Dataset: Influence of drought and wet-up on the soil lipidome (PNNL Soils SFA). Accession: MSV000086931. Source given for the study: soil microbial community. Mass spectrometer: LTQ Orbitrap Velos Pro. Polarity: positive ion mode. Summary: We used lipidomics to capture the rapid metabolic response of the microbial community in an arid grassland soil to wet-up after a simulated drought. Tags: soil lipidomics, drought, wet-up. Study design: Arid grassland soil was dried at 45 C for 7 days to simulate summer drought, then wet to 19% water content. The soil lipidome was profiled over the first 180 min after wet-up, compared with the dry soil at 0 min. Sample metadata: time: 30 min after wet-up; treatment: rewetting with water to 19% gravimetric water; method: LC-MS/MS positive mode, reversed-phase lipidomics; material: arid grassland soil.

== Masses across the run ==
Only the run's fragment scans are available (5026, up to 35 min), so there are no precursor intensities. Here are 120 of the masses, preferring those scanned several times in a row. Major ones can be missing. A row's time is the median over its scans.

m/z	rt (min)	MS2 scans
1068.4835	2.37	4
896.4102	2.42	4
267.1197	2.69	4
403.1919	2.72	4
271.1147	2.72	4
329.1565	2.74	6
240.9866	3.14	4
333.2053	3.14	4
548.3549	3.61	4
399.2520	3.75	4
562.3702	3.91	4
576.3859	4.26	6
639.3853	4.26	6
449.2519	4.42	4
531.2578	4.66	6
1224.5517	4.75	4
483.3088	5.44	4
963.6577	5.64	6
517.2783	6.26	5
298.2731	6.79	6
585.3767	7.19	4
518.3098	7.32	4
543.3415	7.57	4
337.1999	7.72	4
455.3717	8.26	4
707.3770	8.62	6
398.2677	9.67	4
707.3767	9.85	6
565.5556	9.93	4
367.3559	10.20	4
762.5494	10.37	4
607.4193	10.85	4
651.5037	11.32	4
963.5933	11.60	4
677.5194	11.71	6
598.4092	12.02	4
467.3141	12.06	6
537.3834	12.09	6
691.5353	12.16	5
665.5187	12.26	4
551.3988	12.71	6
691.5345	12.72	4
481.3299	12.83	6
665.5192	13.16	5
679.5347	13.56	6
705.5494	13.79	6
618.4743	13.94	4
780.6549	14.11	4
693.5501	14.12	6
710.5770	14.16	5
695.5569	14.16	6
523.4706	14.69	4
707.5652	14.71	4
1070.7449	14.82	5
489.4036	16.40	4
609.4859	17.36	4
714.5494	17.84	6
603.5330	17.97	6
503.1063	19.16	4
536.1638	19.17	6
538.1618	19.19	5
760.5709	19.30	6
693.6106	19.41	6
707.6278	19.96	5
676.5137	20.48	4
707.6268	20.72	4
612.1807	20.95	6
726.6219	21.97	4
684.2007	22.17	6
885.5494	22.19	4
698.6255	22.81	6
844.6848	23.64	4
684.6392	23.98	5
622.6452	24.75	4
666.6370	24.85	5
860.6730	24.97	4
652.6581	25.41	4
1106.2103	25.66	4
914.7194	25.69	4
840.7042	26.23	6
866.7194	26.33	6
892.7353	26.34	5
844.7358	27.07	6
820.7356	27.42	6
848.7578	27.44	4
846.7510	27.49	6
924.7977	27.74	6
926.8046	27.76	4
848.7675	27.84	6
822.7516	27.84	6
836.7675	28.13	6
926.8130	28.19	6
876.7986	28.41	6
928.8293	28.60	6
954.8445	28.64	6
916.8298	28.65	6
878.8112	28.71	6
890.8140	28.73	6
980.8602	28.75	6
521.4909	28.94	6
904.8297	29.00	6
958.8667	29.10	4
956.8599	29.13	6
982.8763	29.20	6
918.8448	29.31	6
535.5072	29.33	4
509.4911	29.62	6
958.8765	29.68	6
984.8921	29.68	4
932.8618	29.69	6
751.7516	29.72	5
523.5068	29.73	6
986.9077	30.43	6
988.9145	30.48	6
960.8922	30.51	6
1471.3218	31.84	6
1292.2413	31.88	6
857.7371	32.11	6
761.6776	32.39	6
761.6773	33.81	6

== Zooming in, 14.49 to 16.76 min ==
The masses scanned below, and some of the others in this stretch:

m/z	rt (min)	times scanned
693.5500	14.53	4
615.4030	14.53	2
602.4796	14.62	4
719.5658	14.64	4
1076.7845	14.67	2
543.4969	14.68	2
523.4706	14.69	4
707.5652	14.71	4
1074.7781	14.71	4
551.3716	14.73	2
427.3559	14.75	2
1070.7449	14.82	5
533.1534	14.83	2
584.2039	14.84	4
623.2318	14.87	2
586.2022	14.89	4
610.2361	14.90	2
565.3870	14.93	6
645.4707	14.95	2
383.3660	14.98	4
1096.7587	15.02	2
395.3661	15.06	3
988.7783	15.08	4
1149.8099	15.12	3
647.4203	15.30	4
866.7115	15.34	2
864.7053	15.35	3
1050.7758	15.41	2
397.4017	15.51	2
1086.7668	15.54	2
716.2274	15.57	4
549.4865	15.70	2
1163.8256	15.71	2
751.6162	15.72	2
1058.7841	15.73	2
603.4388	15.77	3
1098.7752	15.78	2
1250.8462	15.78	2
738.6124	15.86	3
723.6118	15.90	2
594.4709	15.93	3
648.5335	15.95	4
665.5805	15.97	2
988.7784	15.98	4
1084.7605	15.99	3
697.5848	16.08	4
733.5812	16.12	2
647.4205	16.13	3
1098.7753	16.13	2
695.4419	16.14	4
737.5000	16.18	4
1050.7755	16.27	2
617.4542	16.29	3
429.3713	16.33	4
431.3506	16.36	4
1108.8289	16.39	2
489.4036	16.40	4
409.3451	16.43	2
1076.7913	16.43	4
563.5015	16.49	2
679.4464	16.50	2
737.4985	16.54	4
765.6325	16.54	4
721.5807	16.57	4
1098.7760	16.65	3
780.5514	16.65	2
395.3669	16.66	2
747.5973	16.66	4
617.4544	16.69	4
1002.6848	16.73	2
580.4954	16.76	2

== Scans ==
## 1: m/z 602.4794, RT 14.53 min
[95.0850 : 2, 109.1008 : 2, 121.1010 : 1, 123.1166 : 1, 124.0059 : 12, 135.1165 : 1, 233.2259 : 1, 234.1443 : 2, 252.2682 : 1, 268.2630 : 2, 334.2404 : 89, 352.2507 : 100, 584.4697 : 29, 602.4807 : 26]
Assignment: Losses from the precursor: H2O to 584.4697. Ion formula probably C34H68NO5S+. This scan alone may not settle the call. (p = 0.67)

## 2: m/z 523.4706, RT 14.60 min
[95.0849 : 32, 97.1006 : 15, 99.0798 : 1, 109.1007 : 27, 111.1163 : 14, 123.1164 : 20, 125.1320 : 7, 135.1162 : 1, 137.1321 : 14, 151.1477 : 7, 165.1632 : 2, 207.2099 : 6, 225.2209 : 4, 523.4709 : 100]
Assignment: Ion formula probably C33H63O4+.

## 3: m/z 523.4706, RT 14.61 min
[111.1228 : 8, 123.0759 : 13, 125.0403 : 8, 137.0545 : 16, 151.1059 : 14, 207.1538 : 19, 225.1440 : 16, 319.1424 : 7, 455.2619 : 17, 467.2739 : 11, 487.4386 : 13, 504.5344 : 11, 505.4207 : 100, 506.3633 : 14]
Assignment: Ion formula C33H63O4+; adduct and structure open. This scan alone may not settle the call.

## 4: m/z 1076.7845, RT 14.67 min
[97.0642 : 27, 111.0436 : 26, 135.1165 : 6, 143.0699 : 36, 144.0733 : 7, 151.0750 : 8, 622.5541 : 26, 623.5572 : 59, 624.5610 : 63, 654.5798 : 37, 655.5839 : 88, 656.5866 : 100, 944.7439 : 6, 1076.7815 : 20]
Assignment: Fragments with one fitting formula: 143.0699 C7H11O3+, 135.1165 C10H15+. No formula scored well. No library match.

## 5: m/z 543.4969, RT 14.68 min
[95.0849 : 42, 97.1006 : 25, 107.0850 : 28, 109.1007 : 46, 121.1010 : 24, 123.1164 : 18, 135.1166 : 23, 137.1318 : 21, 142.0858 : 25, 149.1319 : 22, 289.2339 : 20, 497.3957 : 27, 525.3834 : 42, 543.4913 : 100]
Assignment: Fragments with one fitting formula: 142.0858 C7H12NO2+, 109.1007 C8H13+, 107.0850 C8H11+, 97.1006 C7H13+, 95.0849 C7H11+. No formula scored well. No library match.

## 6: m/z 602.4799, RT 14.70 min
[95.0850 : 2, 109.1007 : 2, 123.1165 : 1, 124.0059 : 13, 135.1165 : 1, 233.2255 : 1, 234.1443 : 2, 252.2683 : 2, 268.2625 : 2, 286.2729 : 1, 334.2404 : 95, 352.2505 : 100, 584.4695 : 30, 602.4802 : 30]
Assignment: Losses from the precursor: H2O to 584.4695. Ion formula probably C34H68NO5S+. This scan alone may not settle the call. (p = 0.86).
Chance of each structure for C34H69NO6S [M+H-H2O]+: Sulfobacin A, CC(C)CCCCCCCCCCCC(O)CC(=O)NC(CS(=O)(=O)O)C(O)CCCCCCCCCCCC(C)C: 14%; something else: 86%

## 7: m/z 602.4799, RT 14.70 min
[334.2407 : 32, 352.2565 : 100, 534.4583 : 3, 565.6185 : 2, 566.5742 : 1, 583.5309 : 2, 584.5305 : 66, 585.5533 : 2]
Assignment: Ion formula probably C34H68NO5S+. Some main peaks are unassigned, so the spectrum may be mixed.

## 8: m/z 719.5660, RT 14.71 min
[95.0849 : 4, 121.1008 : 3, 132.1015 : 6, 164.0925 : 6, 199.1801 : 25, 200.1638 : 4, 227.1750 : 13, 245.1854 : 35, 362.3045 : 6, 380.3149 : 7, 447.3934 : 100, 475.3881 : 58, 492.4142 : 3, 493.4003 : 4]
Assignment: Fragments with one fitting formula: 132.1015 C6H14NO2+. Tentative formulas, best first: C39H80N2O7P+ 0.35. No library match.

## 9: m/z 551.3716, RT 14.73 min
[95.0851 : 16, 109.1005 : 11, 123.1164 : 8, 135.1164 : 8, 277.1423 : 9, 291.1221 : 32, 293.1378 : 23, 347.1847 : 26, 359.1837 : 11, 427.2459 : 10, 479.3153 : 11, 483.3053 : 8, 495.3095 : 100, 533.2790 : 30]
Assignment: Losses from the precursor: C4H8 to 495.3095. Fragments with one fitting formula: 135.1164 C10H15+, 123.1164 C9H15+, 109.1005 C8H13+, 95.0851 C7H11+. Tentative formulas, best first: C35H51O5+ 0.71. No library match.

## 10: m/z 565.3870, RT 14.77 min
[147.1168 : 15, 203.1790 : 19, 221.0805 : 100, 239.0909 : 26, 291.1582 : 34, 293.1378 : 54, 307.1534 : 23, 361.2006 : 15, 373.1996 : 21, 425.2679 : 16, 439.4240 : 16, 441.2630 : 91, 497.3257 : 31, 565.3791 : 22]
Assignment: Losses from the precursor: C5H8 to 497.3257. Likely formula C36H52O5 ([M+H]+, ion C36H53O5+). (p = 0.87). Class: Prenol lipids.
Chance of each structure for C36H52O5 [M+H]+: CCC(C)C(=O)C12C(=O)C3=C(OC(C)(C)C4OC34)C(CC=C(C)C)(CC(CC=C(C)C)C1(C)CCC=C(C)C)C2=O (in silico): 11%; C=C(C)C=CCC1(C)C(CC=C(C)C)CC2(CC=C(C)C)C(=O)C3=C(OC(C(C)(C)O)C3)C1(C(=O)C(C)CC)C2=O (in silico): 3%; something else: 86%

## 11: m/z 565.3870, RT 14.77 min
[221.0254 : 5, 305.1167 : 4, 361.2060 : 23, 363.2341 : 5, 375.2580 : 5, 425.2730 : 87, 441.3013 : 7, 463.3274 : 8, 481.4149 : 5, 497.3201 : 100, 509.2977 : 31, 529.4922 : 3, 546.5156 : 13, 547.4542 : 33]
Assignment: Ion formula probably C36H53O5+. This scan alone may not settle the call. Some main peaks are unassigned, so the spectrum may be mixed.

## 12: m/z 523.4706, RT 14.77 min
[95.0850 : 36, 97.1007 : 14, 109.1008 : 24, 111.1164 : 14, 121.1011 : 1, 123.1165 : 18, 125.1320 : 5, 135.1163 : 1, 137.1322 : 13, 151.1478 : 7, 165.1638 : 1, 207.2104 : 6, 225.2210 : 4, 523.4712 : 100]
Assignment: Ion formula probably C33H63O4+.

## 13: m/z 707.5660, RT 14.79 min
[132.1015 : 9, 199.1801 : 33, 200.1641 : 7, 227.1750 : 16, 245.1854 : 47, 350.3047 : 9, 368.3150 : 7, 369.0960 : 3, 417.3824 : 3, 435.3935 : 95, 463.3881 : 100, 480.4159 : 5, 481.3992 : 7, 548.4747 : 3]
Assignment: Fragments with one fitting formula: 132.1015 C6H14NO2+. Tentative formulas, best first: C38H80N2O7P+ 0.18. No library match.

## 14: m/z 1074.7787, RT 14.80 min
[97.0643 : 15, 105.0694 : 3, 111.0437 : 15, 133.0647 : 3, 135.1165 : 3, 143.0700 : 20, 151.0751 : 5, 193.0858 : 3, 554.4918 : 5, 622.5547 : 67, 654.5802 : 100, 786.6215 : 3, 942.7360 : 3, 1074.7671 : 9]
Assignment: Fragments with one fitting formula: 143.0700 C7H11O3+, 111.0437 C6H7O2+. No formula scored well. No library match.

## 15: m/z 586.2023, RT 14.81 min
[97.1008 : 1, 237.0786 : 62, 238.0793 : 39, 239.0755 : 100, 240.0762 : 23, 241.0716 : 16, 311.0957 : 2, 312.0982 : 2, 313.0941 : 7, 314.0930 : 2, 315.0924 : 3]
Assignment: Tentative formulas, best first: C31H33NNaO9+ 0.10. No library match.

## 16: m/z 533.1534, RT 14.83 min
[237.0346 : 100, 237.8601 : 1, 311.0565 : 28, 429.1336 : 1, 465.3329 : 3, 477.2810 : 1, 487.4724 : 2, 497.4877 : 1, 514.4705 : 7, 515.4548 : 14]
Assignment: Tentative formulas, best first: C28H25N2O9+ 0.10. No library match.

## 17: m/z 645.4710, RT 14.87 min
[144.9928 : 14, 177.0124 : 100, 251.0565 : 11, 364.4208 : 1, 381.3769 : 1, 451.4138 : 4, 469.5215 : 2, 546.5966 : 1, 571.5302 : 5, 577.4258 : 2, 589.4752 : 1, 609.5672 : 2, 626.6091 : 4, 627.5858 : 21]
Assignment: Ion formula probably C39H65O7+. This scan alone may not settle the call. Some main peaks are unassigned, so the spectrum may be mixed.

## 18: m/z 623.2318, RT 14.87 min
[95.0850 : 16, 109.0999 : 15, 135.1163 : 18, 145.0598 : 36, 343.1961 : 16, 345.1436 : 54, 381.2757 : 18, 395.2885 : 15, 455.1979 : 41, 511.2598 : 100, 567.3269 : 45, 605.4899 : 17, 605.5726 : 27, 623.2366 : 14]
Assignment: Fragments with one fitting formula: 145.0598 C5H9N2O3+, 135.1163 C10H15+, 95.0850 C7H11+. No formula scored well. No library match.

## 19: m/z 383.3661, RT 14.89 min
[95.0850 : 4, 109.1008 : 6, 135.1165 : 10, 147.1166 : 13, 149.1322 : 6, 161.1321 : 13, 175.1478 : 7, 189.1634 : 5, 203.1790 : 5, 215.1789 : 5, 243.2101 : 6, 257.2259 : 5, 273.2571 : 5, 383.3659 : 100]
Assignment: Assigned product ions: 161.1321 C12H17+, 147.1166 C11H15+, 135.1165 C10H15+. Ion formula C28H47+; adduct and structure open. (p = 1.00) Class: Steroids and steroid derivatives.

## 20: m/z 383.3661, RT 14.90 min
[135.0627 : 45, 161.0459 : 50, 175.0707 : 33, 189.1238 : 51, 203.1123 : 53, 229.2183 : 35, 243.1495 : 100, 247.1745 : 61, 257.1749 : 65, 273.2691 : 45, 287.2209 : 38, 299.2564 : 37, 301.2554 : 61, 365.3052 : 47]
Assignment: Ion formula C28H47+; adduct and structure open. This scan alone may not settle the call. Some main peaks are unassigned, so the spectrum may be mixed.

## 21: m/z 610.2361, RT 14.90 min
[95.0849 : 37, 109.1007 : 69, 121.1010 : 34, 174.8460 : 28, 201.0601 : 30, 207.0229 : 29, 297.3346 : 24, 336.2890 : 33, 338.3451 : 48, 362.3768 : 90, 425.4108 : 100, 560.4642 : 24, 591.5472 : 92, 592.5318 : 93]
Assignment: Fragments with one fitting formula: 121.1010 C9H13+, 109.1007 C8H13+, 95.0849 C7H11+. No formula scored well. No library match.

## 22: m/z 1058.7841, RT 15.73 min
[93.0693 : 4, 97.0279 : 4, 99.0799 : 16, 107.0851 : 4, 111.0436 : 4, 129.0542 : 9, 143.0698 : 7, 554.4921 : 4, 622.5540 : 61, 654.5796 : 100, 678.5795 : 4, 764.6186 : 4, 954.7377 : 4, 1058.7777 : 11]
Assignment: Fragments with one fitting formula: 143.0698 C7H11O3+, 129.0542 C6H9O3+. No formula scored well. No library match.

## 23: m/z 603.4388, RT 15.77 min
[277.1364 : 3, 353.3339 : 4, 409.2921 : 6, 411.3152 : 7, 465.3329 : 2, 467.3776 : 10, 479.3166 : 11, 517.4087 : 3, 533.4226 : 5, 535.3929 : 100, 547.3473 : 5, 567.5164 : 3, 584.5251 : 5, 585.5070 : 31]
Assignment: Ion formula probably C40H59O4+. This scan alone may not settle the call. (p = 0.69)

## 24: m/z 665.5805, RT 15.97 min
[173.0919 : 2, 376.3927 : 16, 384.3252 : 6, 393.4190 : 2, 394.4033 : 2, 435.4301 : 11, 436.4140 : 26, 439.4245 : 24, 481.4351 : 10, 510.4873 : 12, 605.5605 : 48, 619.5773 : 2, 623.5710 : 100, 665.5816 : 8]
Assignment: Losses from the precursor: C2H2O to 623.5710, C2H4O2 to 605.5605. Ion formula probably C40H77N2O5+. This scan alone may not settle the call. (p = 0.69)

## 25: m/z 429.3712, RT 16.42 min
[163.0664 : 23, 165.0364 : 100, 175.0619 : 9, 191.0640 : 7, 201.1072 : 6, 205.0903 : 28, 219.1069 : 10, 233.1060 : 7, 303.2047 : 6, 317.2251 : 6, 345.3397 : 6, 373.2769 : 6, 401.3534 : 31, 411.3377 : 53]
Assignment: Ion formula C29H49O2+; adduct and structure open. This scan alone may not settle the call. Some main peaks are unassigned, so the spectrum may be mixed.

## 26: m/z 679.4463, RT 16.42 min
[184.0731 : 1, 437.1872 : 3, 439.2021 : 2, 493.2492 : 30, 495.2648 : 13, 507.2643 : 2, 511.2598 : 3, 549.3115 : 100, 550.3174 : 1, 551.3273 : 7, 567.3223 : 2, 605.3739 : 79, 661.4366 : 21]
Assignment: Losses from the precursor: H2O to 661.4366. Tentative formulas, best first: C42H64O5P+ 0.43; C32H63N4O11+ 0.10. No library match.

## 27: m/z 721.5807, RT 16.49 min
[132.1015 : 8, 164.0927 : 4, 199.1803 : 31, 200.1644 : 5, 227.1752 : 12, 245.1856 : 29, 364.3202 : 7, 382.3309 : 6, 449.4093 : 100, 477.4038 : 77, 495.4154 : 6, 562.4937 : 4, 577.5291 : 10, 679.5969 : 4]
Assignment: Fragments with one fitting formula: 132.1015 C6H14NO2+. Tentative formulas, best first: C39H82N2O7P+ 0.19. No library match.

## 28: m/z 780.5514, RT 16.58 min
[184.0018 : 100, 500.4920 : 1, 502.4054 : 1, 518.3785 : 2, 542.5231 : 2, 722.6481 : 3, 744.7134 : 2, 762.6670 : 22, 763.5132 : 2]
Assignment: Tentatively the lipid PC 36:5 (C44H78NO8P, [M+H]+). This scan alone may not settle the call. (p = 0.67)

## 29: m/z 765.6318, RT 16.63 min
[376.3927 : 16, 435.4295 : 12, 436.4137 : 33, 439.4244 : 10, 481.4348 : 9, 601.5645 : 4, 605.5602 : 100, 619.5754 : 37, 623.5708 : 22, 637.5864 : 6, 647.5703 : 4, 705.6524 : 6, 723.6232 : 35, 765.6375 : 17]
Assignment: Losses from the precursor: C2H2O to 723.6232, C6H10O4 to 619.5754. No formula scored well. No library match.

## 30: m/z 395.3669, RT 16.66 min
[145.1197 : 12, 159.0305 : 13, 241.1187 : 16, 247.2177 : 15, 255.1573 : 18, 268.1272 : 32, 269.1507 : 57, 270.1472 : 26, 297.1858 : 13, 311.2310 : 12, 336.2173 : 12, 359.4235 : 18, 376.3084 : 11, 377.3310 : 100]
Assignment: Ion formula probably C29H47+. This scan alone may not settle the call. Some main peaks are unassigned, so the spectrum may be mixed.

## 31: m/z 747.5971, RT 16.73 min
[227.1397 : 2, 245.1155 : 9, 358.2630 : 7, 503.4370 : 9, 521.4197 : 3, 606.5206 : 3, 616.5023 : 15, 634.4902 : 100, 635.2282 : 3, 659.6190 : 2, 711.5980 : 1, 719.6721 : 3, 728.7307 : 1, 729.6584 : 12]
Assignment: Tentative formulas, best first: C41H84N2O7P+ 0.34. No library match.

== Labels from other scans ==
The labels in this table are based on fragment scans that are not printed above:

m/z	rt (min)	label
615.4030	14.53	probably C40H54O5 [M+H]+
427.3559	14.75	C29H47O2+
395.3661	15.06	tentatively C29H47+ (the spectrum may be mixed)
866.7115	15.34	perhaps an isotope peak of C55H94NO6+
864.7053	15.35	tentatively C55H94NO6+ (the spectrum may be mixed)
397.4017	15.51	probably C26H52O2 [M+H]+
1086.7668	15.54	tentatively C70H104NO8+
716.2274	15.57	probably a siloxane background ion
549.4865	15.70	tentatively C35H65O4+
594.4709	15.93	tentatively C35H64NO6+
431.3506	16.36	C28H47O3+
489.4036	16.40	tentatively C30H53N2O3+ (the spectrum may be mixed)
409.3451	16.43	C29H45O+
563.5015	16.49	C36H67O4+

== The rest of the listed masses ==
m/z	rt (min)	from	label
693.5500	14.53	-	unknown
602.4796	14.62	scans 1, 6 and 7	tentatively C34H68NO5S+
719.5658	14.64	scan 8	unknown
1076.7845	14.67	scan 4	unknown
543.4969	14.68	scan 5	unknown
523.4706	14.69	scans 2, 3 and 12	tentatively C33H63O4+
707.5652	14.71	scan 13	unknown
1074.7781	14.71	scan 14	unknown
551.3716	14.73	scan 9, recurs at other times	unknown (perhaps background, or a peak's tail)
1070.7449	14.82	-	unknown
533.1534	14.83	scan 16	unknown
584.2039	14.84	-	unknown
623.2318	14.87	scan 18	unknown
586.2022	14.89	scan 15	unknown
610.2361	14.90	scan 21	unknown
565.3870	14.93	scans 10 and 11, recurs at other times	probably C36H52O5 [M+H]+ (perhaps background, or a peak's tail)
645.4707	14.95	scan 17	tentatively C39H65O7+ (the spectrum may be mixed)
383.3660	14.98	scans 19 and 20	C28H47+
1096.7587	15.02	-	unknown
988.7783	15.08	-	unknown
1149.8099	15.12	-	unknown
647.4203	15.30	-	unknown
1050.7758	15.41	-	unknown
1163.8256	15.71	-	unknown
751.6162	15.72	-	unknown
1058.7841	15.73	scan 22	unknown
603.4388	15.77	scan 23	tentatively C40H59O4+
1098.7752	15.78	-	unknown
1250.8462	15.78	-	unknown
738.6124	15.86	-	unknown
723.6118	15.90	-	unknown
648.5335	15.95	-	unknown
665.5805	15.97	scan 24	tentatively C40H77N2O5+
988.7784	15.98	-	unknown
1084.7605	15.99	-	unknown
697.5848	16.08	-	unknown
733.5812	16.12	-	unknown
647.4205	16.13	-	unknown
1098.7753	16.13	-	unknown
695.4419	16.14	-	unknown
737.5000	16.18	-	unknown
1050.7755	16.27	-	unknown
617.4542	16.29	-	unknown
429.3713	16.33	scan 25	probably C29H49O2+ (the spectrum may be mixed)
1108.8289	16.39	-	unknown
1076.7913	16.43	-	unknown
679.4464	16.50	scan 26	unknown
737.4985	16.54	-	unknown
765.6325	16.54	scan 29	unknown
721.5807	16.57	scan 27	unknown
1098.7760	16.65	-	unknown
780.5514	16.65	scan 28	tentatively PC 36:5, C44H78NO8P [M+H]+
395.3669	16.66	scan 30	tentatively C29H47+ (the spectrum may be mixed)
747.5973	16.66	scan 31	unknown
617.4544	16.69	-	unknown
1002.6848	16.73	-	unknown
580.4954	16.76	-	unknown